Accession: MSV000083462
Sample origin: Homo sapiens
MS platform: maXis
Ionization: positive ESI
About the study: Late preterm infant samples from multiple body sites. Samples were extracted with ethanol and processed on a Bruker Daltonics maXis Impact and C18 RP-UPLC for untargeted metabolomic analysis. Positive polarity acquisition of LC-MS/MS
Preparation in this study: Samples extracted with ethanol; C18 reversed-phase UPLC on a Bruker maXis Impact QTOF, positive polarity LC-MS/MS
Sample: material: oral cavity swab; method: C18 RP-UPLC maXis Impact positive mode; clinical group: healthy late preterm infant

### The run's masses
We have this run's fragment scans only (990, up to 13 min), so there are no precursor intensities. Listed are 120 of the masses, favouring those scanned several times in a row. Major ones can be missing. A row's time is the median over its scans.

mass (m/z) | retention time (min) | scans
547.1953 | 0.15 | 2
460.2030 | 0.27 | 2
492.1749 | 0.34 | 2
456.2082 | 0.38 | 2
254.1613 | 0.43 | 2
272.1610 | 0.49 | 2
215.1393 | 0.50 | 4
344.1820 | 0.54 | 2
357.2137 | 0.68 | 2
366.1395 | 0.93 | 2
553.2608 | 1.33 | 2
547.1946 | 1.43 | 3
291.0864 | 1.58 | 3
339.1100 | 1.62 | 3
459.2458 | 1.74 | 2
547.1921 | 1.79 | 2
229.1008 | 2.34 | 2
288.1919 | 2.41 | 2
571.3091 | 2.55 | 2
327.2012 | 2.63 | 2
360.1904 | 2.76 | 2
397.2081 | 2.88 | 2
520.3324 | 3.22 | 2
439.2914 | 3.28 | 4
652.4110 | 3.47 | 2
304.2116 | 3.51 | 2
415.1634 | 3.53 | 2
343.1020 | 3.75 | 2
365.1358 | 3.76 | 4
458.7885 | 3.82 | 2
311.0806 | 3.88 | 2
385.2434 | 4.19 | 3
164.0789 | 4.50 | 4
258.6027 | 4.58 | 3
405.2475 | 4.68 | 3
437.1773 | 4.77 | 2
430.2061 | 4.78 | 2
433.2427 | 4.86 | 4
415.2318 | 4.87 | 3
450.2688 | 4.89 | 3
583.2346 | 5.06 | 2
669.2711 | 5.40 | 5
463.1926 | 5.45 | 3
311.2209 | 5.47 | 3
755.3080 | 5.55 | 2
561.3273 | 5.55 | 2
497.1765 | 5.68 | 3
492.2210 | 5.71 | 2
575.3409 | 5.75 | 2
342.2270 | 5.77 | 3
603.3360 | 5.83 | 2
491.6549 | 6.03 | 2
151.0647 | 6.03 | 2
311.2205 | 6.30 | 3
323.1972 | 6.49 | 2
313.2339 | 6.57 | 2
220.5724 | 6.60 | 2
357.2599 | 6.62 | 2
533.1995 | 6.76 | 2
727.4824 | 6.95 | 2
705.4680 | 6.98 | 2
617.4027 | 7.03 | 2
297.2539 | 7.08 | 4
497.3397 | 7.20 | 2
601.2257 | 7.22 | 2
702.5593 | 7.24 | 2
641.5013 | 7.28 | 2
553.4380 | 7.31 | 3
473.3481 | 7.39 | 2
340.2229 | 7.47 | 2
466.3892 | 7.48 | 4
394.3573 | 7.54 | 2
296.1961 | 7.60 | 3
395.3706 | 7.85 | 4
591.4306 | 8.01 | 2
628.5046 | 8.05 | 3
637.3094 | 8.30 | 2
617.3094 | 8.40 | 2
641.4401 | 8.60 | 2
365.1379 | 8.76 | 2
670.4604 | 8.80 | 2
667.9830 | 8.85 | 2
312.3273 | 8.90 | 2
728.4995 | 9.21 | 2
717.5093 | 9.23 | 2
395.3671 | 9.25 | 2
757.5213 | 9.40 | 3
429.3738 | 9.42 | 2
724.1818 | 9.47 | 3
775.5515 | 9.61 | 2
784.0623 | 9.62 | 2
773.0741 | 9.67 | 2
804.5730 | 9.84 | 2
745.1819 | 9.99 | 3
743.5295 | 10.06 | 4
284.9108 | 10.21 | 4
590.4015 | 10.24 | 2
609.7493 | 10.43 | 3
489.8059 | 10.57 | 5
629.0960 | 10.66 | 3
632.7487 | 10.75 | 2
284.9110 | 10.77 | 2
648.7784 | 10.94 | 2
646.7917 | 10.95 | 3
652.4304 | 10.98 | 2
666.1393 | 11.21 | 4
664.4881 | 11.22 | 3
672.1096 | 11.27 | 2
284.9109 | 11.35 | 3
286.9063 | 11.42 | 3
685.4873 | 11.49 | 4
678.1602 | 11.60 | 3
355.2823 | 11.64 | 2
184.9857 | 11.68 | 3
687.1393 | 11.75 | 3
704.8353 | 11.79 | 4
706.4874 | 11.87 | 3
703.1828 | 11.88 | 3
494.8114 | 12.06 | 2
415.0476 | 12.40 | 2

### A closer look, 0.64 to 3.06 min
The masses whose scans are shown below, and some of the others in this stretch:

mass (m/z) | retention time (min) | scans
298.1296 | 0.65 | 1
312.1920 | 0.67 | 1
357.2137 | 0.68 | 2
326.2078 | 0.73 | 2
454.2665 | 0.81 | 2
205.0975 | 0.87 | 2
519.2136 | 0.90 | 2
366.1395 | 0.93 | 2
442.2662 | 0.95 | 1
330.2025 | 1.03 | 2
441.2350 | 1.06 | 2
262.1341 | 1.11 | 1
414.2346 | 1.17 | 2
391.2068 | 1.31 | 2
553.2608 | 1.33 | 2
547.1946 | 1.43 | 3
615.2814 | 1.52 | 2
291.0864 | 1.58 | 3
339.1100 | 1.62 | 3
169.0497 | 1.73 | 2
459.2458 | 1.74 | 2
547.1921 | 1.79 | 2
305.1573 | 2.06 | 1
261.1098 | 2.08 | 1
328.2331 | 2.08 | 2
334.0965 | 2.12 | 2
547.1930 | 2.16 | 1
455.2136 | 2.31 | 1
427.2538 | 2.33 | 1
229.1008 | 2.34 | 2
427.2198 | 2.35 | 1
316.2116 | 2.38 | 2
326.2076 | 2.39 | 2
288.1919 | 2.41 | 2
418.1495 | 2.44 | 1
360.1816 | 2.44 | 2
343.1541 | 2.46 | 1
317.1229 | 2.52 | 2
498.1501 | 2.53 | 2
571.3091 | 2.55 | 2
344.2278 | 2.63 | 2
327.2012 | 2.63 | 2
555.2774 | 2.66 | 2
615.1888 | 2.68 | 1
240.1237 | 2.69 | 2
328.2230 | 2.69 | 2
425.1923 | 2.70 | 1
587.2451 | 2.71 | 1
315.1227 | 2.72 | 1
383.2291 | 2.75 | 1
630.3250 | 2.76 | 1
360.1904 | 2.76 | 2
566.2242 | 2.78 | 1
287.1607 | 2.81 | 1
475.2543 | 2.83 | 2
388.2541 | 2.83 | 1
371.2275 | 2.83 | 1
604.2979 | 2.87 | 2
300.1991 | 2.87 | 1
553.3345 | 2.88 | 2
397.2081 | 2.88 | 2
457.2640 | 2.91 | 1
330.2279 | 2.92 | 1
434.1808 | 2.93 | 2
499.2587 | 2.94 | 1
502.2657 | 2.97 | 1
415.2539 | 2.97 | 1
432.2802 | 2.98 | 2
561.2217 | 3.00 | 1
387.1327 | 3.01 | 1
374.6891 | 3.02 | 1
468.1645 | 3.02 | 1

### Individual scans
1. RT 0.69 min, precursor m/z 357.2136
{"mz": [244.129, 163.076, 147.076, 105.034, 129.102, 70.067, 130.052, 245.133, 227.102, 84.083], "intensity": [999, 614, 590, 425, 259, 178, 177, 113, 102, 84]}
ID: Tentatively Ile-Pro-Gln, CCC(C)C(N)C(=O)N1CCCC1C(=O)NC(CCC(N)=O)C(=O)O or a related isomer (C16H28N4O5, [M+H]+).
Assigned peaks:
- 244.129 C10H18N3O4+
- 227.102 C10H15N2O4+
- 163.076 C10H11O2+
- 147.076 C5H11N2O3+
- 129.102 C6H13N2O+
- 105.034 C7H5O+
Possible structures for C16H28N4O5 [M+H]+ (probability):
- Ile-Pro-Gln, CCC(C)C(N)C(=O)N1CCCC1C(=O)NC(CCC(N)=O)C(=O)O 0.38
- Leu-Pro-Gln, CC(C)CC(N)C(=O)N1CCCC1C(=O)NC(CCC(N)=O)C(=O)O 0.20
- something else 0.42

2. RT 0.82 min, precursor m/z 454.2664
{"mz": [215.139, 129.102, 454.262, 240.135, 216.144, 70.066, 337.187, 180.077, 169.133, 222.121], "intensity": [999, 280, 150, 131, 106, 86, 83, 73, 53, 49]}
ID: C21H36N5O6+; most likely C21H35N5O6 as [M+H]+. No structure assigned. Likely class: Polypeptides. A better scan would help confirm this.
Assigned peaks:
- 454.262 precursor
- 337.187 C16H25N4O4+
- 240.135 C11H18N3O3+
- 222.121 C6H16N5O4+
- 215.139 C10H19N2O3+
- 180.077 C8H10N3O2+
- 129.102 C6H13N2O+
- 70.066 C4H8N+
Possible structures for C21H35N5O6 [M+H]+ (probability):
- CC(C)C(NC(=O)C1CCCN1C(=O)C(CCCCN)NC(=O)C1CCC(=O)N1)C(=O)O (in silico) 0.20
- something else 0.80

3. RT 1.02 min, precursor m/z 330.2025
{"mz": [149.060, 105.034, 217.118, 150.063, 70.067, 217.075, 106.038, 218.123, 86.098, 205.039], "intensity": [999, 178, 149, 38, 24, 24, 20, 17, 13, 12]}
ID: Tentative composition C15H28N3O5+. Another ion of the same compound would help confirm this.
Assigned peaks:
- 217.118 C9H17N2O4+
- 149.060 C9H9O2+
- 105.034 C7H5O+

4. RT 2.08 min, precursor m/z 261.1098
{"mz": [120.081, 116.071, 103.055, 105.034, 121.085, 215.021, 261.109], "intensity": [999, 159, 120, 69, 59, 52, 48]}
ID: By mass alone: 120.081 C8H10N+, 116.071 C5H10NO2+, 103.055 C8H7+. Often a marker: 120.081 (phenylalanine immonium); isomers are possible. No formula scored well. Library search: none.

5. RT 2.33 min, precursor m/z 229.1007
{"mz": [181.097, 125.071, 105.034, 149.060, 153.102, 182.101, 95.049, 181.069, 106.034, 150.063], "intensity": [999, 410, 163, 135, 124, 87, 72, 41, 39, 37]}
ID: Tentatively cyclo(methionylpropyl), CSCCC1NC(=O)C2CCCN2C1=O or a related isomer (C10H16N2O2S, [M+H]+).
Assigned peaks:
- 181.097 C9H13N2O2+ loss of CH4S
- 153.102 C8H13N2O+ loss of C2H4OS
- 149.060 C9H9O2+
- 125.071 C6H9N2O+
- 105.034 C7H5O+
- 95.049 C6H7O+

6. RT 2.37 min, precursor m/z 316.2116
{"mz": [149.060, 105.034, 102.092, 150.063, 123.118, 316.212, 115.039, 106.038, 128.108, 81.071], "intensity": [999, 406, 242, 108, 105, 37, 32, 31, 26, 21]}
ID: C16H30NO5+; most likely C16H29NO5 as [M+H]+. No structure assigned. A better scan would help confirm this.
Assigned peaks:
- 316.212 precursor
- 149.060 C9H9O2+
- 123.118 C9H15+
- 105.034 C7H5O+
- 102.092 C5H12NO+
Possible structures for C16H29NO5 [M+H]+ (probability):
- COC(=O)CCC(=O)OCCN1C(C)(C)CC(O)CC1(C)C 0.09
- CC1(C)CC(OC(=O)CCCC(=O)O)CC(C)(C)N1CCO (in silico) 0.03
- something else 0.88

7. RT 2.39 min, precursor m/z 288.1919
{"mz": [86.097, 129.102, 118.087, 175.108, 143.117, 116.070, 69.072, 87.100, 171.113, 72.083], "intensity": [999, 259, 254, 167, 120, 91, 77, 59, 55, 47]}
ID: Tentatively Ile-Gly-Val, CCC(C)C(N)C(=O)NCC(=O)NC(C(=O)O)C(C)C or a related isomer (C13H25N3O4, [M+H]+). Likely class: Polypeptides.
Assigned peaks:
- 175.108 C7H15N2O3+
- 171.113 C8H15N2O2+
- 129.102 C6H13N2O+
- 118.087 C5H12NO2+
- 116.070 C5H10NO2+
- 86.097 C5H12N+

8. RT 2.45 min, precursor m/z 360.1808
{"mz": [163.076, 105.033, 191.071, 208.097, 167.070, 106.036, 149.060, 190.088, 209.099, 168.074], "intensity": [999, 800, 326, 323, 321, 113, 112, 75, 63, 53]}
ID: Tentative composition C20H26NO5+.
Assigned peaks:
- 208.097 C11H14NO3+
- 191.071 C11H11O3+
- 190.088 C11H12NO2+
- 167.070 C9H11O3+
- 163.076 C10H11O2+
- 149.060 C9H9O2+
- 105.033 C7H5O+

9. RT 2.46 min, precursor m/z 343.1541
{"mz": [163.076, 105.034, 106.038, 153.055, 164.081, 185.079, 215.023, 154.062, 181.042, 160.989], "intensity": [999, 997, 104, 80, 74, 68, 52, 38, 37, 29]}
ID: Tentatively Di(propylene glycol) dibenzoate, CC(COCC(C)OC(=O)c1ccccc1)OC(=O)c1ccccc1 (C20H22O5, [M+H]+). Likely class: Benzene and substituted derivatives.
Assigned peaks:
- 163.076 C10H11O2+
- 153.055 C8H9O3+
- 105.034 C7H5O+
Possible structures for C20H22O5 [M+H]+ (probability):
- Di(propylene glycol) dibenzoate, CC(COCC(C)OC(=O)c1ccccc1)OC(=O)c1ccccc1 0.60
- 2-(2-benzoyloxypropoxy)propyl benzoate, CC(COC(=O)c1ccccc1)OCC(C)OC(=O)c1ccccc1 0.11
- 3-(3-benzoyloxypropoxy)propyl benzoate, O=C(OCCCOCCCOC(=O)c1ccccc1)c1ccccc1 0.10
- 2-(1-benzoyloxypropan-2-yloxy)propyl benzoate, CC(COC(=O)c1ccccc1)OC(C)COC(=O)c1ccccc1 0.09
- something else 0.10

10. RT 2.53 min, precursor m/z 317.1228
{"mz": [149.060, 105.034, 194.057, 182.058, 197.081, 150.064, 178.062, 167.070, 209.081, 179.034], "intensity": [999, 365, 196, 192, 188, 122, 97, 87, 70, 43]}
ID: C14H21O8+; most likely C14H20O8 as [M+H]+. No structure assigned. A better scan would help confirm this.
Assigned peaks:
- 209.081 C11H13O4+
- 197.081 C10H13O4+
- 194.057 C10H10O4+•
- 182.058 C9H10O4+•
- 167.070 C9H11O3+
- 149.060 C9H9O2+
- 105.034 C7H5O+

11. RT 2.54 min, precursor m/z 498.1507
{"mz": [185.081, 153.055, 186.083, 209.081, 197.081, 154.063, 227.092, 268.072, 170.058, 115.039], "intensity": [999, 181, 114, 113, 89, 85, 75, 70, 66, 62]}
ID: Tentative composition C19H29N3NaO9S+. Another ion of the same compound would help confirm this.
Assigned peaks:
- 227.092 C11H15O5+
- 209.081 C11H13O4+
- 197.081 C10H13O4+
- 185.081 C9H13O4+
- 170.058 C9H9NNaO+
- 154.063 C9H9NNa+
- 153.055 C8H9O3+
- 115.039 C5H7O3+

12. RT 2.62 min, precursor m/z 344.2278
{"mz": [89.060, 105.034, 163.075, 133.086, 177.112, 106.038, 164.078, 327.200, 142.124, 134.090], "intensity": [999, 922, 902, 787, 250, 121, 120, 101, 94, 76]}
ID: [M+NH4]+ of C14H30O8, probably heptaethylene glycol, OCCOCCOCCOCCOCCOCCOCCO. Likely class: Organooxygen compounds.
Assigned peaks:
- 327.200 C14H31O8+ loss of NH3
- 177.112 C8H17O4+
- 163.075 C10H11O2+
- 133.086 C6H13O3+
- 105.034 C7H5O+
- 89.060 C4H9O2+
Possible structures for C14H30O8 [M+NH4]+ (probability):
- heptaethylene glycol, OCCOCCOCCOCCOCCOCCOCCO 0.88
- something else 0.12

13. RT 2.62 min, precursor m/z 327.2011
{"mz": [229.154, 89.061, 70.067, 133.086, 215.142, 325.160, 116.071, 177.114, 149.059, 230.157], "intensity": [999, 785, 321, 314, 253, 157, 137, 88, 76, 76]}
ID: Appears at about the same time as scan 12, and together they fit one molecule, C14H30O8, as [M+NH4]+ there and [M+H]+ here. The ion is then C14H31O8+.

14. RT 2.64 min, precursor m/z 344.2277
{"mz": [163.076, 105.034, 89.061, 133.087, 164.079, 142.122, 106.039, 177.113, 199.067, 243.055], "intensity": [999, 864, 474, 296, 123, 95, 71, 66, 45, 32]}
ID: [M+NH4]+ of C14H30O8, probably heptaethylene glycol, OCCOCCOCCOCCOCCOCCOCCO. Likely class: Organooxygen compounds.
Assigned peaks:
- 177.113 C8H17O4+
- 163.076 C10H11O2+
- 133.087 C6H13O3+
- 105.034 C7H5O+
- 89.061 C4H9O2+
Possible structures for C14H30O8 [M+NH4]+ (probability):
- heptaethylene glycol, OCCOCCOCCOCCOCCOCCOCCO 0.88
- something else 0.12

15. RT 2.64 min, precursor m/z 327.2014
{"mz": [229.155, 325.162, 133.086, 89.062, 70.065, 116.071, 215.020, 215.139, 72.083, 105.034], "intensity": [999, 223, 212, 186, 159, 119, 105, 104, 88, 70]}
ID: Elutes with scan 12, and together they fit one molecule, C14H30O8, as [M+NH4]+ there and [M+H]+ here. Going by this scan only: By mass alone: 116.071 C5H10NO2+, 70.065 C4H8N+. Often a marker: 70.065 (proline immonium); isomers are possible. No formula scored well. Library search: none.

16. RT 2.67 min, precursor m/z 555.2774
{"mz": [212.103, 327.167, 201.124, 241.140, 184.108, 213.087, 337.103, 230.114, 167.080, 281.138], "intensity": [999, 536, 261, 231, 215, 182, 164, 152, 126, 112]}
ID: C24H39N6O9+; most likely C24H38N6O9 as [M+H]+. No structure assigned. Likely class: Polypeptides. A better scan would help confirm this.
Assigned peaks:
- 337.103 C15H17N2O7+
- 230.114 C9H16N3O4+
- 212.103 C9H14N3O3+
- 201.124 C9H17N2O3+
- 184.108 C8H14N3O2+
Possible structures for C24H38N6O9 [M+H]+ (probability):
- CCC(C)C(NC(=O)C(N)CC(=O)O)C(=O)N1CCCC1C(=O)NC(CC(N)=O)C(=O)N1CCCC1C(=O)O (in silico) 0.07
- CC(C)CC(NC(=O)C(N)CC(=O)O)C(=O)N1CCCC1C(=O)NC(CC(N)=O)C(=O)N1CCCC1C(=O)O (in silico) 0.03
- something else 0.90

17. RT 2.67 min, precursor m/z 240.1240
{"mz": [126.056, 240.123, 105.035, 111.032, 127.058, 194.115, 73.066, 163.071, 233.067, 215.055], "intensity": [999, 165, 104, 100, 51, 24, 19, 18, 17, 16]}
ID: C12H18NO4+; most likely C12H17NO4 as [M+H]+. No structure assigned.
Assigned peaks:
- 240.123 precursor
- 126.056 C6H8NO2+
- 105.035 C7H5O+

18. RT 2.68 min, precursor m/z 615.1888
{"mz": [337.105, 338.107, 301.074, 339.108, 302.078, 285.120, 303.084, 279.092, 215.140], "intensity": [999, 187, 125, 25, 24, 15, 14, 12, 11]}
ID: No formula scored well. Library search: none.

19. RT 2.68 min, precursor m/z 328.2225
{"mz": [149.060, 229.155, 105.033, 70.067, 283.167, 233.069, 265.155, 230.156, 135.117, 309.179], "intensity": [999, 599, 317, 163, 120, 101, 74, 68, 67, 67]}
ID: C16H30N3O4+; most likely C16H29N3O4 as [M+H]+. No structure assigned. A better scan would help confirm this.
Assigned peaks:
- 283.167 C14H23N2O4+ loss of C2H7N
- 265.155 C14H21N2O3+
- 229.155 C11H21N2O3+ loss of C5H9NO
- 149.060 C9H9O2+
- 135.117 C10H15+
- 105.033 C7H5O+

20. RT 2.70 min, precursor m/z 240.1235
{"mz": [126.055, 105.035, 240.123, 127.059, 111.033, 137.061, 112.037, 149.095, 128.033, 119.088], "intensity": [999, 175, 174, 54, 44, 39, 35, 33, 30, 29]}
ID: Tentative composition C12H18NO4+. A better scan would help confirm this.
Assigned peaks:
- 240.123 precursor
- 126.055 C6H8NO2+
Possible structures for C12H17NO4 [M+H]+ (probability):
- 6-(3-hydroxy-2-methyl-4-oxo-1-pyridinyl)hexanoic acid, Cc1c(O)c(=O)ccn1CCCCCC(=O)O 0.14
- something else 0.86

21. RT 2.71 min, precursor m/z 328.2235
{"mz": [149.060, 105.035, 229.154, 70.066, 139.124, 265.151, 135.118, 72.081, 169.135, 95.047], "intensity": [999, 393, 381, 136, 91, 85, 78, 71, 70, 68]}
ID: C16H30N3O4+; most likely C16H29N3O4 as [M+H]+. No structure assigned. A better scan would help confirm this.
Assigned peaks:
- 229.154 C11H21N2O3+ loss of C5H9NO
- 169.135 C9H17N2O+
- 149.060 C9H9O2+
- 139.124 C8H15N2+
- 135.118 C10H15+
- 105.035 C7H5O+
- 72.081 C4H10N+
- 70.066 C4H8N+

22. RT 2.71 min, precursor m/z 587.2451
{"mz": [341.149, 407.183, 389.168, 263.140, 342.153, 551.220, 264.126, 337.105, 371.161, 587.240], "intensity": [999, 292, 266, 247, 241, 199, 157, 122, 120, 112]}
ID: Tentative composition C26H39N2O13+.
Assigned peaks:
- 587.240 precursor
- 407.183 C20H27N2O7+
- 389.168 C14H29O12+
- 371.161 C17H25NO8+•
- 341.149 C16H23NO7+•
- 337.105 C15H17N2O7+
- 263.140 C14H19N2O3+

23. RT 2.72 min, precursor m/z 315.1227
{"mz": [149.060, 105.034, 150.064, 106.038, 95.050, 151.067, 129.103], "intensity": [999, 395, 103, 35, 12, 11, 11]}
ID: Tentatively Diethylene glycol dibenzoate, O=C(OCCOCCOC(=O)c1ccccc1)c1ccccc1 (C18H18O5, [M+H]+).
Assigned peaks:
- 149.060 C9H9O2+
- 105.034 C7H5O+
Possible structures for C18H18O5 [M+H]+ (probability):
- Diethylene glycol dibenzoate, O=C(OCCOCCOC(=O)c1ccccc1)c1ccccc1 0.56
- something else 0.44

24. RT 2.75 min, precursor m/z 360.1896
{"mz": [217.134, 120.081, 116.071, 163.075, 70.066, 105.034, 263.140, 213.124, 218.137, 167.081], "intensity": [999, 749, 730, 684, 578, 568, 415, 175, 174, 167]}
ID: C19H26N3O4+; most likely C19H25N3O4 as [M+H]+. No structure assigned. Likely class: Polypeptides. A better scan would help confirm this.
Assigned peaks:
- 263.140 C14H19N2O3+ loss of C5H7NO
- 217.134 C13H17N2O+
- 213.124 C10H17N2O3+
- 167.081 C8H11N2O2+
- 120.081 C8H10N+
- 116.071 C5H10NO2+
- 105.034 C7H5O+
- 70.066 C4H8N+
Possible structures for C19H25N3O4 [M+H]+ (probability):
- Pro-Phe-Pro, O=C(NC(Cc1ccccc1)C(=O)N1CCCC1C(=O)O)C1CCCN1 0.46
- Phe-Pro-Pro, NC(Cc1ccccc1)C(=O)N1CCCC1C(=O)N1CCCC1C(=O)O 0.06
- something else 0.48

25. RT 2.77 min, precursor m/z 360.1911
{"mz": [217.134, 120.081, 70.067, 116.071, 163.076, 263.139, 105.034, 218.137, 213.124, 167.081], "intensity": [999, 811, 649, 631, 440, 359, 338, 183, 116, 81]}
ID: Tentatively Pro-Phe-Pro, O=C(NC(Cc1ccccc1)C(=O)N1CCCC1C(=O)O)C1CCCN1 or a related isomer (C19H25N3O4, [M+H]+). Likely class: Polypeptides.
Assigned peaks:
- 263.139 C14H19N2O3+ loss of C5H7NO
- 217.134 C13H17N2O+
- 213.124 C10H17N2O3+
- 167.081 C8H11N2O2+
- 163.076 C10H11O2+
- 120.081 C8H10N+
- 116.071 C5H10NO2+
- 105.034 C7H5O+

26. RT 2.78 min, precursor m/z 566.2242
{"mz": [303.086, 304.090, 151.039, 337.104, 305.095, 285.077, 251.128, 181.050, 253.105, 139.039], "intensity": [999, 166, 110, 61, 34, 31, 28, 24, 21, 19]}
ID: Tentative composition C27H36NO12+.
Assigned peaks:
- 303.086 C16H15O6+
- 151.039 C8H7O3+

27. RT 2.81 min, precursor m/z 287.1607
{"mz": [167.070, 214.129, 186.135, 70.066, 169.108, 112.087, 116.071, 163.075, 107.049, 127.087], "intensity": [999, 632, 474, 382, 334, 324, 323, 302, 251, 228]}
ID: By mass alone: 116.071 C5H10NO2+, 70.066 C4H8N+. Often a marker: 70.066 (proline immonium); isomers are possible. No formula scored well. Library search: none.

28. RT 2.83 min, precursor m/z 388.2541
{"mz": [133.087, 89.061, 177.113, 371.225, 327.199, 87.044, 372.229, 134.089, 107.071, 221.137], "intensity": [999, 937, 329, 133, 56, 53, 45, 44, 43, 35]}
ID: [M+NH4]+ of C16H34O9, probably Octaethylene glycol, OCCOCCOCCOCCOCCOCCOCCOCCO. Likely class: Organooxygen compounds.
Assigned peaks:
- 177.113 C8H17O4+
- 133.087 C6H13O3+
- 107.071 C4H11O3+
- 89.061 C4H9O2+
- 87.044 C4H7O2+
Possible structures for C16H34O9 [M+NH4]+ (probability):
- Octaethylene glycol, OCCOCCOCCOCCOCCOCCOCCOCCO 0.88
- something else 0.12

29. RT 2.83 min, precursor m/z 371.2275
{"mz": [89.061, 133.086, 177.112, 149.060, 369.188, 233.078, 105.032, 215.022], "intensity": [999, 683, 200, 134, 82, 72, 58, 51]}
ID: Appears at about the same time as scan 28, and together they fit one molecule, C16H34O9, as [M+NH4]+ there and [M+H]+ here. [M+H]+ of C16H34O9, probably Octaethylene glycol, OCCOCCOCCOCCOCCOCCOCCOCCO. Likely class: Organooxygen compounds.
Assigned peaks:
- 177.112 C8H17O4+
- 149.060 C9H9O2+
- 133.086 C6H13O3+
- 89.061 C4H9O2+
Possible structures for C16H34O9 [M+H]+ (probability):
- Octaethylene glycol, OCCOCCOCCOCCOCCOCCOCCOCCO 0.90
- something else 0.10

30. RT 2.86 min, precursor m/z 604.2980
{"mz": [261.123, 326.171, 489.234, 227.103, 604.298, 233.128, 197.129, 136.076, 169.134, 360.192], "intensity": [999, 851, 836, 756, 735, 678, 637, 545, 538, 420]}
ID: [M+H]+ of C29H41N5O9; probably beta-casochemotide-1, CC(C)C(NC(=O)C1CCCN1C(=O)C(N)Cc1ccc(O)cc1)C(=O)NC(CCC(=O)O)C(=O)N1CCCC1C(=O)O or a near isomer. Likely class: Polypeptides.
Assigned peaks:
- 604.298 precursor
- 489.234 C24H33N4O7+
- 360.192 C19H26N3O4+
- 326.171 C15H24N3O5+
- 261.123 C14H17N2O3+
- 233.128 C13H17N2O2+
- 227.103 C10H15N2O4+
- 197.129 C10H17N2O2+
- 169.134 C9H17N2O+
- 136.076 C8H10NO+

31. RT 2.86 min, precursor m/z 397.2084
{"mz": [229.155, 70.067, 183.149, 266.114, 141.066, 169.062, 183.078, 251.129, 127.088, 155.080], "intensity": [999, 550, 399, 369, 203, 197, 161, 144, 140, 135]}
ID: C18H29N4O6+; most likely C18H28N4O6 as [M+H]+. No structure assigned. Likely class: Polypeptides.
Assigned peaks:
- 266.114 C12H16N3O4+
- 229.155 C11H21N2O3+
- 183.149 C10H19N2O+
- 183.078 C8H11N2O3+
- 169.062 C7H9N2O3+
- 141.066 C6H9N2O2+
- 127.088 C6H11N2O+
Possible structures for C18H28N4O6 [M+H]+ (probability):
- CCC(C)C(NC(=O)C1CCCN1C(=O)CNC(=O)C1CCC(=O)N1)C(=O)O (in silico) 0.08
- CC(C)CC(NC(=O)C1CCCN1C(=O)CNC(=O)C1CCC(=O)N1)C(=O)O (in silico) 0.04
- something else 0.88

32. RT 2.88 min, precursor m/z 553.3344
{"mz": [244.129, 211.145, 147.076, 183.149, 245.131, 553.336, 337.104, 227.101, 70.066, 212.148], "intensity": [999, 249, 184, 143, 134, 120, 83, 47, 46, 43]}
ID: Tentatively CC(C)CC(N)C(=O)N1CCCC1C(=O)NC(C(=O)N1CCCC1C(=O)NC(CCC(N)=O)C(=O)O)C(C)C or a related isomer (C26H44N6O7, [M+H]+).
Assigned peaks:
- 553.336 precursor
- 337.104 C15H17N2O7+
- 244.129 C10H18N3O4+
- 211.145 C11H19N2O2+
- 70.066 C4H8N+

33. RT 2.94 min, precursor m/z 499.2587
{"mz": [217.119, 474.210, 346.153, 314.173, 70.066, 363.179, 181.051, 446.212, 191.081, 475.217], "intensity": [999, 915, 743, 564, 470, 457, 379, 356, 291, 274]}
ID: By mass alone: 70.066 C4H8N+. Often a marker: 70.066 (proline immonium); isomers are possible. No formula scored well. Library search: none.

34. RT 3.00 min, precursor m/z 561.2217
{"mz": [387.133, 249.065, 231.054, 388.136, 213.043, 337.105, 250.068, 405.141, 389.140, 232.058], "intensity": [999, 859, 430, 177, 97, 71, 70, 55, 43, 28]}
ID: Tentative formulas, best first: C29H34N2NaO8+, score 0.10. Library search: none.

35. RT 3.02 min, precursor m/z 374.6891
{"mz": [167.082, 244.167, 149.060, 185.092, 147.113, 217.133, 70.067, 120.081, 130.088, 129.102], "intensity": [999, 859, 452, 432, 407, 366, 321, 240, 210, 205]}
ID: By mass alone: 120.081 C8H10N+. Often a marker: 120.081 (phenylalanine immonium); isomers are possible. No formula scored well. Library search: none.

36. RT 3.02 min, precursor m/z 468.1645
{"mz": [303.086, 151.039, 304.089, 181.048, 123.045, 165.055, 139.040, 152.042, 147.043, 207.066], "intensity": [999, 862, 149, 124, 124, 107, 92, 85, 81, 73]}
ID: Tentative composition C25H26NO8+.
Assigned peaks:
- 303.086 C16H15O6+
- 207.066 C11H11O4+
- 165.055 C9H9O3+
- 151.039 C8H7O3+
- 139.040 C7H7O3+
- 123.045 C7H7O2+

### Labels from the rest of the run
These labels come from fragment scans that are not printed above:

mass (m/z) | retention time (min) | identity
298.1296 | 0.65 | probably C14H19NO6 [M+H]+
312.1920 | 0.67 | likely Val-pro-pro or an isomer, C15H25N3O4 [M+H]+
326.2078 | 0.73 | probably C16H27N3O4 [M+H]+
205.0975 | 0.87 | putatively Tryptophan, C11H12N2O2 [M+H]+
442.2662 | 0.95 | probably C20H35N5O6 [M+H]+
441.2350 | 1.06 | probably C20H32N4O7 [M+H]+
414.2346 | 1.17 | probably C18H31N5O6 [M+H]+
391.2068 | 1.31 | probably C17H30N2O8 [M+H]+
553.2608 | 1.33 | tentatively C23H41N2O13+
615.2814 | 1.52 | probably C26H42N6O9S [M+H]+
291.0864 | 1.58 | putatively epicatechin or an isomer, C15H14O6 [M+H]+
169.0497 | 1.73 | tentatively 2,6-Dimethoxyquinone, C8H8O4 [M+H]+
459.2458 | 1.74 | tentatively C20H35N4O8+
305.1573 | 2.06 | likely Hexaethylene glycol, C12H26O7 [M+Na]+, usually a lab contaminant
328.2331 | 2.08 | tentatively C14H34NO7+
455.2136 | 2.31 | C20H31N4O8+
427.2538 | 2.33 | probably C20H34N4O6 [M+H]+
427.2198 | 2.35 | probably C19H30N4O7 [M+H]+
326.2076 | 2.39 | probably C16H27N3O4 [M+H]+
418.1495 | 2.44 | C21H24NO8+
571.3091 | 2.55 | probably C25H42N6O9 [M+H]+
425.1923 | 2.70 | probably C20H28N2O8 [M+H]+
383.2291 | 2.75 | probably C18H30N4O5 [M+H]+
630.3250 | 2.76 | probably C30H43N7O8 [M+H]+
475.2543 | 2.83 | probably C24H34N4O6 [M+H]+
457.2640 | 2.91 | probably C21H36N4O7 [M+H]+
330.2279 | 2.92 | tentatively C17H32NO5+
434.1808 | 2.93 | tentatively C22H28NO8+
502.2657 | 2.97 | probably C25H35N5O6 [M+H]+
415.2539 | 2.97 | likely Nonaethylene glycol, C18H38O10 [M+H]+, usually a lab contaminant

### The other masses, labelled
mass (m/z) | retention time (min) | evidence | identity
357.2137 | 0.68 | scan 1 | tentatively Ile-Pro-Gln or an isomer, C16H28N4O5 [M+H]+
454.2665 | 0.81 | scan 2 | probably C21H35N5O6 [M+H]+
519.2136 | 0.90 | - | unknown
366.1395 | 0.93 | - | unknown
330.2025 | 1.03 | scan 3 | tentatively C15H28N3O5+
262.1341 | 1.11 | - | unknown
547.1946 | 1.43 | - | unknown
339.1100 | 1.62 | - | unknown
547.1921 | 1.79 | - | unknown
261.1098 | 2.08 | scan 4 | unknown
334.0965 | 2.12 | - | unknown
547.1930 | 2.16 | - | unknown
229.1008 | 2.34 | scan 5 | tentatively cyclo(methionylpropyl) or an isomer, C10H16N2O2S [M+H]+
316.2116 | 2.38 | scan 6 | probably C16H29NO5 [M+H]+
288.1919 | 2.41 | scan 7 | tentatively Ile-Gly-Val or an isomer, C13H25N3O4 [M+H]+
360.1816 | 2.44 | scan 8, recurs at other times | tentatively C20H26NO5+ (perhaps background, or a peak's tail)
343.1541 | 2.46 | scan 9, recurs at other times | tentatively Di(propylene glycol) dibenzoate, C20H22O5 [M+H]+, usually a lab contaminant (perhaps background, or a peak's tail)
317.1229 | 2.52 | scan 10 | probably C14H20O8 [M+H]+
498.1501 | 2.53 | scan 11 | tentatively C19H29N3NaO9S+
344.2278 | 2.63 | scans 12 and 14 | likely heptaethylene glycol, C14H30O8 [M+NH4]+, usually a lab contaminant
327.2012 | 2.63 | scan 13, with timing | probably [M+H]+ of the molecule that gives 344.2278 (likely heptaethylene glycol), usually a lab contaminant
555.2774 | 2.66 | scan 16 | probably C24H38N6O9 [M+H]+
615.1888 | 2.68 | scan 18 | unknown
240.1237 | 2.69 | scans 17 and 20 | probably C12H17NO4 [M+H]+
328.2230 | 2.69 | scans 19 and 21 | probably C16H29N3O4 [M+H]+
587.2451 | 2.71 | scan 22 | tentatively C26H39N2O13+
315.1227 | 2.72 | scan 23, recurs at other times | tentatively Diethylene glycol dibenzoate, C18H18O5 [M+H]+, usually a lab contaminant (perhaps background, or a peak's tail)
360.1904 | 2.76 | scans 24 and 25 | tentatively Pro-Phe-Pro or an isomer, C19H25N3O4 [M+H]+
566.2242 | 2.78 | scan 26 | tentatively C27H36NO12+
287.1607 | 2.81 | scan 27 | unknown
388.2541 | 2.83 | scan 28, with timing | probably [M+NH4]+ of the molecule that gives 371.2275 (likely Octaethylene glycol), usually a lab contaminant
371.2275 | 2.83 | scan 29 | likely Octaethylene glycol, C16H34O9 [M+H]+, usually a lab contaminant
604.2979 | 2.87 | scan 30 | likely beta-casochemotide-1 or an isomer, C29H41N5O9 [M+H]+
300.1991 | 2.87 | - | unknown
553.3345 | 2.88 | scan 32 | tentatively CC(C)CC(N)C(=O)N1CCCC1C(=O)NC(C(=O)N1CCCC1C(=O)NC(CCC(N)=O)C(=O)O)C(C)C or an isomer, C26H44N6O7 [M+H]+
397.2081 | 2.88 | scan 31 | probably C18H28N4O6 [M+H]+
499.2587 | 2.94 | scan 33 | unknown
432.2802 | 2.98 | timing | probably [M+NH4]+ of the molecule that gives 415.2539 (likely Nonaethylene glycol), usually a lab contaminant
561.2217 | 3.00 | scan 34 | unknown
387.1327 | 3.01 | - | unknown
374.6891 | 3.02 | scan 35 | unknown
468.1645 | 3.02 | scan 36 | tentatively C25H26NO8+

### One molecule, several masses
- At 2.63 min, 2 masses probably come from one molecule, likely heptaethylene glycol (C14H30O8), usually a lab contaminant: 344.2278 [M+NH4]+ and 327.2012 [M+H]+.
- At 2.83 min, 2 masses probably come from one molecule, likely Octaethylene glycol (C16H34O9), usually a lab contaminant: 371.2275 [M+H]+ and 388.2541 [M+NH4]+.
- At 2.97 min, 2 masses probably come from one molecule, likely Nonaethylene glycol (C18H38O10), usually a lab contaminant: 415.2539 [M+H]+ and 432.2802 [M+NH4]+.